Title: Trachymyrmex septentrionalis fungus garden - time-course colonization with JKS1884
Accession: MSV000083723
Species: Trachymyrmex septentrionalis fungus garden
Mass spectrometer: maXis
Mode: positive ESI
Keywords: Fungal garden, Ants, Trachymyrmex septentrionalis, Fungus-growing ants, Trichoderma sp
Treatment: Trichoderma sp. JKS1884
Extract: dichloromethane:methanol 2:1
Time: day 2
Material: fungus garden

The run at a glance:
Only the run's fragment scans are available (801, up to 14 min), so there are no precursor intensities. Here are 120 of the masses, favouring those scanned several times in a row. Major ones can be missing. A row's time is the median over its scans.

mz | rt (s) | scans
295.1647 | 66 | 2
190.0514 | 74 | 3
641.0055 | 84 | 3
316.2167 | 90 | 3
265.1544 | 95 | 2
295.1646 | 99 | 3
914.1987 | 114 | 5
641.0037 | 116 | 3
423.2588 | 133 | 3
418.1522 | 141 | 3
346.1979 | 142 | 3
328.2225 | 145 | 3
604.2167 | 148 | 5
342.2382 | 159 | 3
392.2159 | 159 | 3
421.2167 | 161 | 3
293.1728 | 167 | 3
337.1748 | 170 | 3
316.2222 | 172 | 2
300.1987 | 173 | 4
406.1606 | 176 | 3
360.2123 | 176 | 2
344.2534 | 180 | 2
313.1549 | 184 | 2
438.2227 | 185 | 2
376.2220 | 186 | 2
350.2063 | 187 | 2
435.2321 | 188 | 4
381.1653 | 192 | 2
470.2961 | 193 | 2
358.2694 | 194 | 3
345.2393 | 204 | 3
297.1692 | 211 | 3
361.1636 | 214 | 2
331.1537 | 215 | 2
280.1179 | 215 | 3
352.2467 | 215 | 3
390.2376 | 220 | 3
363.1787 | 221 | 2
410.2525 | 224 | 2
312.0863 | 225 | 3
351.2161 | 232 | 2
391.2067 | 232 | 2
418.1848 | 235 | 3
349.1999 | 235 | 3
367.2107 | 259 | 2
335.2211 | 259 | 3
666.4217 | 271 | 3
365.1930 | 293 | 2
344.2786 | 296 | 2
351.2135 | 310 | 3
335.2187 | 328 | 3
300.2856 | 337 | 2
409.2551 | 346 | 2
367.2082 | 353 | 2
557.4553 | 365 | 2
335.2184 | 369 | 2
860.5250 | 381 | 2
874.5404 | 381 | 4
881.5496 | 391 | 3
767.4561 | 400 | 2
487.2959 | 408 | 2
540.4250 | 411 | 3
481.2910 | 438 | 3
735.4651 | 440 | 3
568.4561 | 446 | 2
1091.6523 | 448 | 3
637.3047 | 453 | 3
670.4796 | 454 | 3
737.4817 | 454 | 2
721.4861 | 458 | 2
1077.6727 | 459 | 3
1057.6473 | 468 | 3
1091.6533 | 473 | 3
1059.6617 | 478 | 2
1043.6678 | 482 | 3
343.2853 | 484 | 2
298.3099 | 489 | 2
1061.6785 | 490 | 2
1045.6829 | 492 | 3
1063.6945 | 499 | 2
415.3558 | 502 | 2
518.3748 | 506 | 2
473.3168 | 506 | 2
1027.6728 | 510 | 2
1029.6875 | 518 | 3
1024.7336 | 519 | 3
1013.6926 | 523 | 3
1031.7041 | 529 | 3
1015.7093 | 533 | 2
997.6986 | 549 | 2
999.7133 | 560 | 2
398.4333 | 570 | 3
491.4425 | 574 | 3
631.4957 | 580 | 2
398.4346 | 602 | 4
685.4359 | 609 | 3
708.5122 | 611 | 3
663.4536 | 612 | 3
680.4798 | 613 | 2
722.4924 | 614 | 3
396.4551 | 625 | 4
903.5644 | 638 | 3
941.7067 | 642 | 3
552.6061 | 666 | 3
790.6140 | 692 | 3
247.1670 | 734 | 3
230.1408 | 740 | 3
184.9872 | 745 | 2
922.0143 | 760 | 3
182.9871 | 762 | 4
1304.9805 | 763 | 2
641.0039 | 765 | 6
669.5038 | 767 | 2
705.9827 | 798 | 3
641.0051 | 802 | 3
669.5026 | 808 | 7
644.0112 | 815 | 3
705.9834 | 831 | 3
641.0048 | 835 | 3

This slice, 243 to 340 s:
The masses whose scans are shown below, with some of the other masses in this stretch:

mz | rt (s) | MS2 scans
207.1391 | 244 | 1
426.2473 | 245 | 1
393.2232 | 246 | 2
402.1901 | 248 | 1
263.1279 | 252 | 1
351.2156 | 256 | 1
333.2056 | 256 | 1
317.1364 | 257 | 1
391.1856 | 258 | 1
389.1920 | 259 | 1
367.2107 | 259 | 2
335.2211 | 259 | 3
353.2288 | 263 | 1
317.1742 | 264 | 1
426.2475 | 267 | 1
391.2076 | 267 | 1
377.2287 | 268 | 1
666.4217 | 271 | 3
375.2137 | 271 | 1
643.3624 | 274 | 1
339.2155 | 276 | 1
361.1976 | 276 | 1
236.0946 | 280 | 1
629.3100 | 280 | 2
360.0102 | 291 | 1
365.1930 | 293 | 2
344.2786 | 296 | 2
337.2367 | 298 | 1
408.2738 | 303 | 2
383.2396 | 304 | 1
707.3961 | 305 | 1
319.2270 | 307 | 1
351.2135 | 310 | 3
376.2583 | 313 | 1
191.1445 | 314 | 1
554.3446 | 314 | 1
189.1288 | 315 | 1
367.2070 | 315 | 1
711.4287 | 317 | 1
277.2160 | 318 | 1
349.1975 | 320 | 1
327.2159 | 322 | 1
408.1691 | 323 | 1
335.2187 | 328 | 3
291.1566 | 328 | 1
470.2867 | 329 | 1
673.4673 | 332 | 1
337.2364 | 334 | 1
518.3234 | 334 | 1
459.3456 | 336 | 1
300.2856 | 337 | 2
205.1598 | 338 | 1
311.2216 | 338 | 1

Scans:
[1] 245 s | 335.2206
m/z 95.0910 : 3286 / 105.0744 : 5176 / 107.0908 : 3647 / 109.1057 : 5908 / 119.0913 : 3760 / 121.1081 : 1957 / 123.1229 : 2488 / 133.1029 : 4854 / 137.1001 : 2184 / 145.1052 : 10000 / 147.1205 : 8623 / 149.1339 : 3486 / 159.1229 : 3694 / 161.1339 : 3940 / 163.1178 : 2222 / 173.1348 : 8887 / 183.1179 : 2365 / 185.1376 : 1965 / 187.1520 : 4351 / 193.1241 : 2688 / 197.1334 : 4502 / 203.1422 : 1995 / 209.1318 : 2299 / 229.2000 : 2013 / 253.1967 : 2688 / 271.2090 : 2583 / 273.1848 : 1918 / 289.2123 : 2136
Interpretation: Peaks explained: 193.1241 C12H17O2+, 161.1339 C12H17+, 149.1339 C11H17+, 133.1029 C10H13+. Likely formula C20H30O4 ([M+H]+, ion C20H31O4+). Some main peaks are unassigned, so the spectrum may be mixed.

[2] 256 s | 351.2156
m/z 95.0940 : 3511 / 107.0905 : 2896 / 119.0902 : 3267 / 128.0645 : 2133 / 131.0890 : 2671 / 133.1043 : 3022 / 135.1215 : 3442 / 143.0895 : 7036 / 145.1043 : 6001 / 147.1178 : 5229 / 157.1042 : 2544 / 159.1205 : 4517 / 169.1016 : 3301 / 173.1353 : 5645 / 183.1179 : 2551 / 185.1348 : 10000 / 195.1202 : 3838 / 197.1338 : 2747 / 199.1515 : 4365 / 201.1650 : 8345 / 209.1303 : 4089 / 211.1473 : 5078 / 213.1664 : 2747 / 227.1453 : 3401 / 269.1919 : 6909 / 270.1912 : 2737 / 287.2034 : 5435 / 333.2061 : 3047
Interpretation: Neutral losses: H2O to 333.2061, CH2O2 + H2O to 287.2034. Ion formula C20H31O5+; adduct and structure open. This scan alone may not settle the call. Some main peaks are unassigned, so the spectrum may be mixed.

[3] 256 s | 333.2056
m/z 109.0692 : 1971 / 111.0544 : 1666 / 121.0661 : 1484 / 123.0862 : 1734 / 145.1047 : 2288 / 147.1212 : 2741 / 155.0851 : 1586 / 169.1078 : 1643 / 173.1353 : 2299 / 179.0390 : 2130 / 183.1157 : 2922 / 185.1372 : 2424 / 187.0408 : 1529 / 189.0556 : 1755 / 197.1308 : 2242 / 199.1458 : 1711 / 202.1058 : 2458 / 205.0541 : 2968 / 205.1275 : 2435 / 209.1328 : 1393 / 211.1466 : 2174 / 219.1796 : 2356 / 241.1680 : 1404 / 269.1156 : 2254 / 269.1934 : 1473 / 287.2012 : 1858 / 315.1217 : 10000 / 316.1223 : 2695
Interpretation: Neutral losses: CH2O2 to 287.2012. Fragment formulas: 287.2012 C19H27O2+, 189.0556 C11H9O3+. Ion formula probably C20H29O4+. Some main peaks are unassigned, so the spectrum may be mixed.

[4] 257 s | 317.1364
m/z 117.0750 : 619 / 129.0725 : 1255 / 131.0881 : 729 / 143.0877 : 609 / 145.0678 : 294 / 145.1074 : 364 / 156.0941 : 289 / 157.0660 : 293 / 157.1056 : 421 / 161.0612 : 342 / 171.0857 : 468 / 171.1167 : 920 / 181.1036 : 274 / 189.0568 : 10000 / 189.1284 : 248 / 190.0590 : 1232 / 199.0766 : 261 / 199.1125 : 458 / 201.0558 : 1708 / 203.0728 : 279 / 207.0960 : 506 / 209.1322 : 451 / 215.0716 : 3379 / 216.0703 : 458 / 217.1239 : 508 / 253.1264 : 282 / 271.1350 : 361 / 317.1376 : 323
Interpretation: Assigned product ions: 215.0716 C13H11O3+, 189.0568 C11H9O3+. Likely formula C18H20O5 ([M+H]+, ion C18H21O5+).
Possible structures for C18H20O5 [M+H]+ (probability):
  CC1(C(=O)O)CCCC2(C)c3ccc(C(=O)O)cc3C(=O)CC12 (in silico), p=0.15
  none of these, p=0.85

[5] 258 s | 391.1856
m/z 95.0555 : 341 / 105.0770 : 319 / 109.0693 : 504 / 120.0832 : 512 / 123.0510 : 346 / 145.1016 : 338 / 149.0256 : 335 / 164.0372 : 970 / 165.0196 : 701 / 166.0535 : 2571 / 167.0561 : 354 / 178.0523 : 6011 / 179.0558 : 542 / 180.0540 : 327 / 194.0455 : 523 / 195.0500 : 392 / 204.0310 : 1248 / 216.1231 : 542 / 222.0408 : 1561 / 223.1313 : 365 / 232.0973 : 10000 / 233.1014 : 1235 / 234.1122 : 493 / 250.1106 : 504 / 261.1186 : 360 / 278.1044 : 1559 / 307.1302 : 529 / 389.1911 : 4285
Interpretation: Assigned ions: 278.1044 C14H16NO5+, 232.0973 C13H14NO3+, 222.0408 C10H8NO5+, 204.0310 C10H6NO4+. Ion formula probably C20H27N2O6+.

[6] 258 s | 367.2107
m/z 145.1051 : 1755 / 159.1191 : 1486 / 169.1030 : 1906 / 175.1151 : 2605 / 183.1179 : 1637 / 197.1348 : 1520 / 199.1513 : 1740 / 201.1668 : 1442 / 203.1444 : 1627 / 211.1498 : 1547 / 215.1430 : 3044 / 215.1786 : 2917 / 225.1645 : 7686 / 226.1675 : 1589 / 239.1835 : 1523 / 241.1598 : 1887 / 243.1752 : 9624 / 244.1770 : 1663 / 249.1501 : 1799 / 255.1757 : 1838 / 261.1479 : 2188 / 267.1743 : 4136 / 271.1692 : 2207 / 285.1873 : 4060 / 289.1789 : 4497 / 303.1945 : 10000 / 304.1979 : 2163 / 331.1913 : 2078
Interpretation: Neutral losses: 2 H2O to 331.1913. Assigned ions: 267.1743 C19H23O+, 243.1752 C17H23O+, 225.1645 C17H21+. Likely formula C20H30O6 ([M+H]+, ion C20H31O6+).

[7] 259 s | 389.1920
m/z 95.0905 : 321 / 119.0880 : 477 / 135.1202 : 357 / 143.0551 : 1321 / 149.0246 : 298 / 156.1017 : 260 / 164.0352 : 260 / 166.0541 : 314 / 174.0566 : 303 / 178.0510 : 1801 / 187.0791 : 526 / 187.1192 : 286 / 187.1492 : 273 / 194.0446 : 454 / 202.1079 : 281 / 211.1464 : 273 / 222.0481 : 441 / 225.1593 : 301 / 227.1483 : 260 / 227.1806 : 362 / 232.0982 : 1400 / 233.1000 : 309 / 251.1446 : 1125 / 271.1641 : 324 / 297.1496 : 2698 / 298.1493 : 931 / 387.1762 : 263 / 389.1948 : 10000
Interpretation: Elutes with scan 6, and together they fit one molecule, C20H30O6, as [M+H]+ there and [M+Na]+ here. The ion is then C20H30NaO6+.

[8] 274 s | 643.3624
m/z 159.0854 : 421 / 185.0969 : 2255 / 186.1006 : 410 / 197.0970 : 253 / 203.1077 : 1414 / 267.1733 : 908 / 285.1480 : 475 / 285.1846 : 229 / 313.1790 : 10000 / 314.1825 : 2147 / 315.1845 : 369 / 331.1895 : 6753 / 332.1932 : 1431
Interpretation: Ion formula C40H51O7+; adduct and structure open. This ion alone may not settle the call.

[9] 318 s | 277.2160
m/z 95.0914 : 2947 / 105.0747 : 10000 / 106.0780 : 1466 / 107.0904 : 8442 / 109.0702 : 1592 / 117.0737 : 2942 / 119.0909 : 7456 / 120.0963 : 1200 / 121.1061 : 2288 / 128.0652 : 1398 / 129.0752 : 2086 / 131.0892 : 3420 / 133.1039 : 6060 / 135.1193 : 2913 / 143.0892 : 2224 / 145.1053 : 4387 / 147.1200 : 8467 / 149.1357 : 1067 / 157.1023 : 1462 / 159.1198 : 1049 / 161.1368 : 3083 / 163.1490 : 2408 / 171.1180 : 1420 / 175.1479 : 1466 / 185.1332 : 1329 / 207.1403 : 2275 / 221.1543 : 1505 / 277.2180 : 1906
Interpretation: Neutral losses: C4H8 to 221.1543. Ion formula C18H29O2+; adduct and structure open. This scan alone may not settle the call. Some main peaks are unassigned, so the spectrum may be mixed.

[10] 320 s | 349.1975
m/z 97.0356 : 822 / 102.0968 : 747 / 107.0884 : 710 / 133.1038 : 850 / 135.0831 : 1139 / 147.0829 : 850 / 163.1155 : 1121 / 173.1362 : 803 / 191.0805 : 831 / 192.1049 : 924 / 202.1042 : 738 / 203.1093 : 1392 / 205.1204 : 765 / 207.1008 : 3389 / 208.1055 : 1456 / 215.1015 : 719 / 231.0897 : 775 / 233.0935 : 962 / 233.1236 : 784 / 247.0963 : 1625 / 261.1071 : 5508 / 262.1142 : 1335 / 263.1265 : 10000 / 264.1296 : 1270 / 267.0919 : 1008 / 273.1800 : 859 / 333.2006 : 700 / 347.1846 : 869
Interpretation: Peaks explained: 263.1265 C13H20NaO4+, 247.0963 C12H16NaO4+, 207.1008 C10H16NaO3+, 205.1204 C11H18NaO2+. Ion formula probably C18H30NaO5+.

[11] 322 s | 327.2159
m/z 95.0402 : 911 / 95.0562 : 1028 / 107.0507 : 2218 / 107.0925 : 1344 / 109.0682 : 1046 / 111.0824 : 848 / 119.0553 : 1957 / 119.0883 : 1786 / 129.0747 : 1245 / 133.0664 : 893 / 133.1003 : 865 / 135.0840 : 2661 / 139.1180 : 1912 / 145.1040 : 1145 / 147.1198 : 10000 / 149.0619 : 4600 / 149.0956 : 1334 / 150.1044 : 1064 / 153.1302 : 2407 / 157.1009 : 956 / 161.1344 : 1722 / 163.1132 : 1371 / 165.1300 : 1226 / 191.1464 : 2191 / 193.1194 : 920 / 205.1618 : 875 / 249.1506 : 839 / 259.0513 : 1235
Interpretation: Fragments: 161.1344 C12H17+, 107.0507 C7H7O+. Ion formula probably C18H31O5+. Some main peaks are unassigned, so the spectrum may be mixed.

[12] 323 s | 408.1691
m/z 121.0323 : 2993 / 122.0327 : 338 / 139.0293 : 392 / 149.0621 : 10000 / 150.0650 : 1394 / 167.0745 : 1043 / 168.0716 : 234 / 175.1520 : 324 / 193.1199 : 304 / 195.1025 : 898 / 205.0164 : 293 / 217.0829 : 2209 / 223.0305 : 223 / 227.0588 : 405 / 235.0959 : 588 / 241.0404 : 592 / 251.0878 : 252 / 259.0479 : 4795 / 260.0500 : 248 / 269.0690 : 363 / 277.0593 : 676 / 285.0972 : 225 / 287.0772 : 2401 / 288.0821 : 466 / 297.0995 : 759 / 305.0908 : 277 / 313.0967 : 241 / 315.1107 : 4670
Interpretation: Formula: undetermined. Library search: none.

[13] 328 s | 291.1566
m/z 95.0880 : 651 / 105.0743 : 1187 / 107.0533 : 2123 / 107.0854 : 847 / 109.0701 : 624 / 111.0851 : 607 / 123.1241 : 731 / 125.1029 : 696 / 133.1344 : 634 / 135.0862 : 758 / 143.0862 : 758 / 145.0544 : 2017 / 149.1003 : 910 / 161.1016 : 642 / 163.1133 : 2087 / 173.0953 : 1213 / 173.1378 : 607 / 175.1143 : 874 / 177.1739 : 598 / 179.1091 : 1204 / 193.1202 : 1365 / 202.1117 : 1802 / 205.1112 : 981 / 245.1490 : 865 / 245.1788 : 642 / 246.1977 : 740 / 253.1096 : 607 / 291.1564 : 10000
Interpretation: Fragments with one fitting formula: 163.1133 C11H15O+, 133.1344 C6H17N2O+, 107.0854 C8H11+. Formula: undetermined. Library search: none.

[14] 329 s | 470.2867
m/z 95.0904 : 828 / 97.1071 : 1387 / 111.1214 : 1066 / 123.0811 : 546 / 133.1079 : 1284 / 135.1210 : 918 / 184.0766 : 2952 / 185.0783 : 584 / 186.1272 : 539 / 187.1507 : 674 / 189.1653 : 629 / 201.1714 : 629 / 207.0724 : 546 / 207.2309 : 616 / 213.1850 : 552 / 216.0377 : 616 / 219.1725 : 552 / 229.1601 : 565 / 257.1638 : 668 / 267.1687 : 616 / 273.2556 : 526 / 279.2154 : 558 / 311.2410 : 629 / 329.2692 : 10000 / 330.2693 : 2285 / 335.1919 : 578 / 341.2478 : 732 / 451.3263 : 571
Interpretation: Neutral losses: C2H8NO4P to 329.2692. Assigned product ions: 341.2478 C16H38O5P+, 329.2692 C19H37O4+, 184.0766 C12H10NO+. Ion formula probably C21H45NO8P+.

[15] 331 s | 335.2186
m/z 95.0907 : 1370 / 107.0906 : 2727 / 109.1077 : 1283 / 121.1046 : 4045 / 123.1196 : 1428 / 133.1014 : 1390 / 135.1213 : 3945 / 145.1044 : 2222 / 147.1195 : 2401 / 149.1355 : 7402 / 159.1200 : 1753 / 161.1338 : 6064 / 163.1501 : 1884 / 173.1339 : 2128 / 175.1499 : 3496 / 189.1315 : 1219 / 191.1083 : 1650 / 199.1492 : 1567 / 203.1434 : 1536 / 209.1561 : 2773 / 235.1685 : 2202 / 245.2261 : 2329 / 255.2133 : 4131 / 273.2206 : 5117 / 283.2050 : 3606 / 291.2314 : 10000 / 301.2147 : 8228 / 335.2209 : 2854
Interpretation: Neutral losses: CO2 to 291.2314. Ion formula probably C18H32NaO4+. This scan alone may not settle the call.

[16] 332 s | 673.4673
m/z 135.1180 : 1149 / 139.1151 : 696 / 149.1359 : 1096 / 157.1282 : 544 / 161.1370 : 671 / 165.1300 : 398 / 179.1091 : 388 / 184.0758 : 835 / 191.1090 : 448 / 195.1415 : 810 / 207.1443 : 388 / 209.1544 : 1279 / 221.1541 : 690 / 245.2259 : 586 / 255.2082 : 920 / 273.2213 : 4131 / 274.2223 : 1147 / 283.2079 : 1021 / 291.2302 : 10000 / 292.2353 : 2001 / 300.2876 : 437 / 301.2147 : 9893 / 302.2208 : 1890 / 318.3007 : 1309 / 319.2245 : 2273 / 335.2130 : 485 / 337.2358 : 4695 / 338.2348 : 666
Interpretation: Ion formula C40H65O8+; adduct and structure open. This scan alone may not settle the call.

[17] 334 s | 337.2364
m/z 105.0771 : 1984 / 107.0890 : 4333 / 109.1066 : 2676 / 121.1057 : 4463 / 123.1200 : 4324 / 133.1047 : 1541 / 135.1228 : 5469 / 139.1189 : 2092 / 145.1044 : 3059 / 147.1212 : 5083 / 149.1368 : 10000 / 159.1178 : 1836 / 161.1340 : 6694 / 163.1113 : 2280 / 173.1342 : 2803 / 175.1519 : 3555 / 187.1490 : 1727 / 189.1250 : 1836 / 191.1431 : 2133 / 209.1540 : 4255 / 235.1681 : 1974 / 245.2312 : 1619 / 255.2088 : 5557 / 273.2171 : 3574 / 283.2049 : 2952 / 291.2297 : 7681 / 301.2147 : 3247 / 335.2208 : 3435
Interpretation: Ion formula C20H33O4+; adduct and structure open. This scan alone may not settle the call. Some main peaks are unassigned, so the spectrum may be mixed.

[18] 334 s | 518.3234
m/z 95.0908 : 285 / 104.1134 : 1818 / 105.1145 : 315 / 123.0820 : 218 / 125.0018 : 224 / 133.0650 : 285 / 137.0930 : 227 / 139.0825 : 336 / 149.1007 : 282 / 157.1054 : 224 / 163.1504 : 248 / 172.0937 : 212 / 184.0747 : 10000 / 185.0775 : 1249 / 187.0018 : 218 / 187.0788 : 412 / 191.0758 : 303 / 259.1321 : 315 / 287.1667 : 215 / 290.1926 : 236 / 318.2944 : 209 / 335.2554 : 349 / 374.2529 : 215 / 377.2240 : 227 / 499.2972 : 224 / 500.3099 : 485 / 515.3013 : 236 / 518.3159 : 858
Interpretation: A weak lead: LPC 18:3, C26H48NO7P, [M+H]+.

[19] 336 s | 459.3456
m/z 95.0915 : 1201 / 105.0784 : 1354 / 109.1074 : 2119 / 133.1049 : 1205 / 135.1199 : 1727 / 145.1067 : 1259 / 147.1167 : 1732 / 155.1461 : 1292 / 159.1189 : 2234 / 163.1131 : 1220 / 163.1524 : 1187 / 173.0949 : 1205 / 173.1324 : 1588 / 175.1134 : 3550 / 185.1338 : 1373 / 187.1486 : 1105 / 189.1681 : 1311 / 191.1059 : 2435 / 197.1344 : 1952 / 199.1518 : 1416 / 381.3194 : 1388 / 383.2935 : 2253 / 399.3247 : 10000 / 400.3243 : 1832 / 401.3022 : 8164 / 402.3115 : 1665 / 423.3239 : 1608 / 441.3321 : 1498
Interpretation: Ion formula probably C29H47O4+. This scan alone may not settle the call.

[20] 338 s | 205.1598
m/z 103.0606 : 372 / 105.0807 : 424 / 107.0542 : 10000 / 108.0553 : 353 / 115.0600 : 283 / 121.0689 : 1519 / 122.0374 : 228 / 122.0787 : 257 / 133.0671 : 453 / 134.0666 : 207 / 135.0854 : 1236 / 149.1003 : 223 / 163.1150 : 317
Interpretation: Ion formula probably C14H21O+. This scan alone may not settle the call. Some main peaks are unassigned, so the spectrum may be mixed.

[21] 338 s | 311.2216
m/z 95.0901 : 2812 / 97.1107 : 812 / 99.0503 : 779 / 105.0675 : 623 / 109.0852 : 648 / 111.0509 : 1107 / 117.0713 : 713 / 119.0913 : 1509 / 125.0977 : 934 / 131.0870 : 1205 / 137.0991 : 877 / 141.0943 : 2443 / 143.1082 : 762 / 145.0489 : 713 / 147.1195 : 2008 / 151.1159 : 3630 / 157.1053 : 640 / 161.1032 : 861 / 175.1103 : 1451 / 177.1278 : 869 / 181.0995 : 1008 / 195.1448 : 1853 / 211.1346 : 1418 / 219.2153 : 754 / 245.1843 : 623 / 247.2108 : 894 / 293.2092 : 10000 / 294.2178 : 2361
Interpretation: Assigned ions: 211.1346 C12H19O3+, 131.0870 C10H11+, 125.0977 C8H13O+. Likely formula C18H30O4 ([M+H]+, ion C18H31O4+). Some main peaks are unassigned, so the spectrum may be mixed.

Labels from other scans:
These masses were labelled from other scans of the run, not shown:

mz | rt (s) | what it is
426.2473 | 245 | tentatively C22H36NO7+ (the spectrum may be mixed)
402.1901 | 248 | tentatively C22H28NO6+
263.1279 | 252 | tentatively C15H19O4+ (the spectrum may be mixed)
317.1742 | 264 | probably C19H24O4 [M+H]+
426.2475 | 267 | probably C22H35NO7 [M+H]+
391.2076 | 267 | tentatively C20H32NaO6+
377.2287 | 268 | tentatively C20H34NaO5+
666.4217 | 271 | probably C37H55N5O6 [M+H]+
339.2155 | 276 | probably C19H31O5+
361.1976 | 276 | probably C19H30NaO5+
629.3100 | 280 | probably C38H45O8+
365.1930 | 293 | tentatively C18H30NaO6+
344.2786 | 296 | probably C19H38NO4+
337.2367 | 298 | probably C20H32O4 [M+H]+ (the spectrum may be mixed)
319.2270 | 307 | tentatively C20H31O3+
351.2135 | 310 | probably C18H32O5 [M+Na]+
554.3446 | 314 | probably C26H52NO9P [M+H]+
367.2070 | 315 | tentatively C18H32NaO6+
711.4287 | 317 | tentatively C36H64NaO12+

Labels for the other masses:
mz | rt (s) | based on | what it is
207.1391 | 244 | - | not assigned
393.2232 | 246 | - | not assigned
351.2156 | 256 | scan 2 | probably C20H31O5+ (the spectrum may be mixed)
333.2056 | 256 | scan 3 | tentatively C20H29O4+ (the spectrum may be mixed)
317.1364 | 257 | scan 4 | probably C18H20O5 [M+H]+
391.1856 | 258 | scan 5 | tentatively C20H27N2O6+
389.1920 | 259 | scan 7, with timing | probably [M+Na]+ of the molecule that gives 367.2107 (C20H30O6)
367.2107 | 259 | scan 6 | probably C20H30O6 [M+H]+
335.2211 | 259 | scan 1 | probably C20H30O4 [M+H]+ (the spectrum may be mixed)
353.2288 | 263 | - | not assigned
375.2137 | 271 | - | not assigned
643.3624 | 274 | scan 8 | probably C40H51O7+
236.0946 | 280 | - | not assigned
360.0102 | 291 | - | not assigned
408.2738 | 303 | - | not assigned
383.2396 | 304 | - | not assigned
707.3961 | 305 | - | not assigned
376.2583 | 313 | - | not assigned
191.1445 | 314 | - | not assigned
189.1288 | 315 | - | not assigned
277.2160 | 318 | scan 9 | probably C18H29O2+ (the spectrum may be mixed)
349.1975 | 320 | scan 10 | tentatively C18H30NaO5+
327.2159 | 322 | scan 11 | tentatively C18H31O5+ (the spectrum may be mixed)
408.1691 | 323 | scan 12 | not assigned
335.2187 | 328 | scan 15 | tentatively C18H32NaO4+
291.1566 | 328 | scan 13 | not assigned
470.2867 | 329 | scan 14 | tentatively C21H45NO8P+
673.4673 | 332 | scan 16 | probably C40H65O8+
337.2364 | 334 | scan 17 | probably C20H33O4+ (the spectrum may be mixed)
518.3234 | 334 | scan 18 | tentatively LPC 18:3, C26H48NO7P [M+H]+
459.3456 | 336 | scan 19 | tentatively C29H47O4+
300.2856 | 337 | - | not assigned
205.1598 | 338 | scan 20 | tentatively C14H21O+ (the spectrum may be mixed)
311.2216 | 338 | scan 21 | probably C18H30O4 [M+H]+ (the spectrum may be mixed)

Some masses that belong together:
- At 259 s, 2 masses probably come from one molecule, C20H30O6: 367.2107 [M+H]+ and 389.1920 [M+Na]+.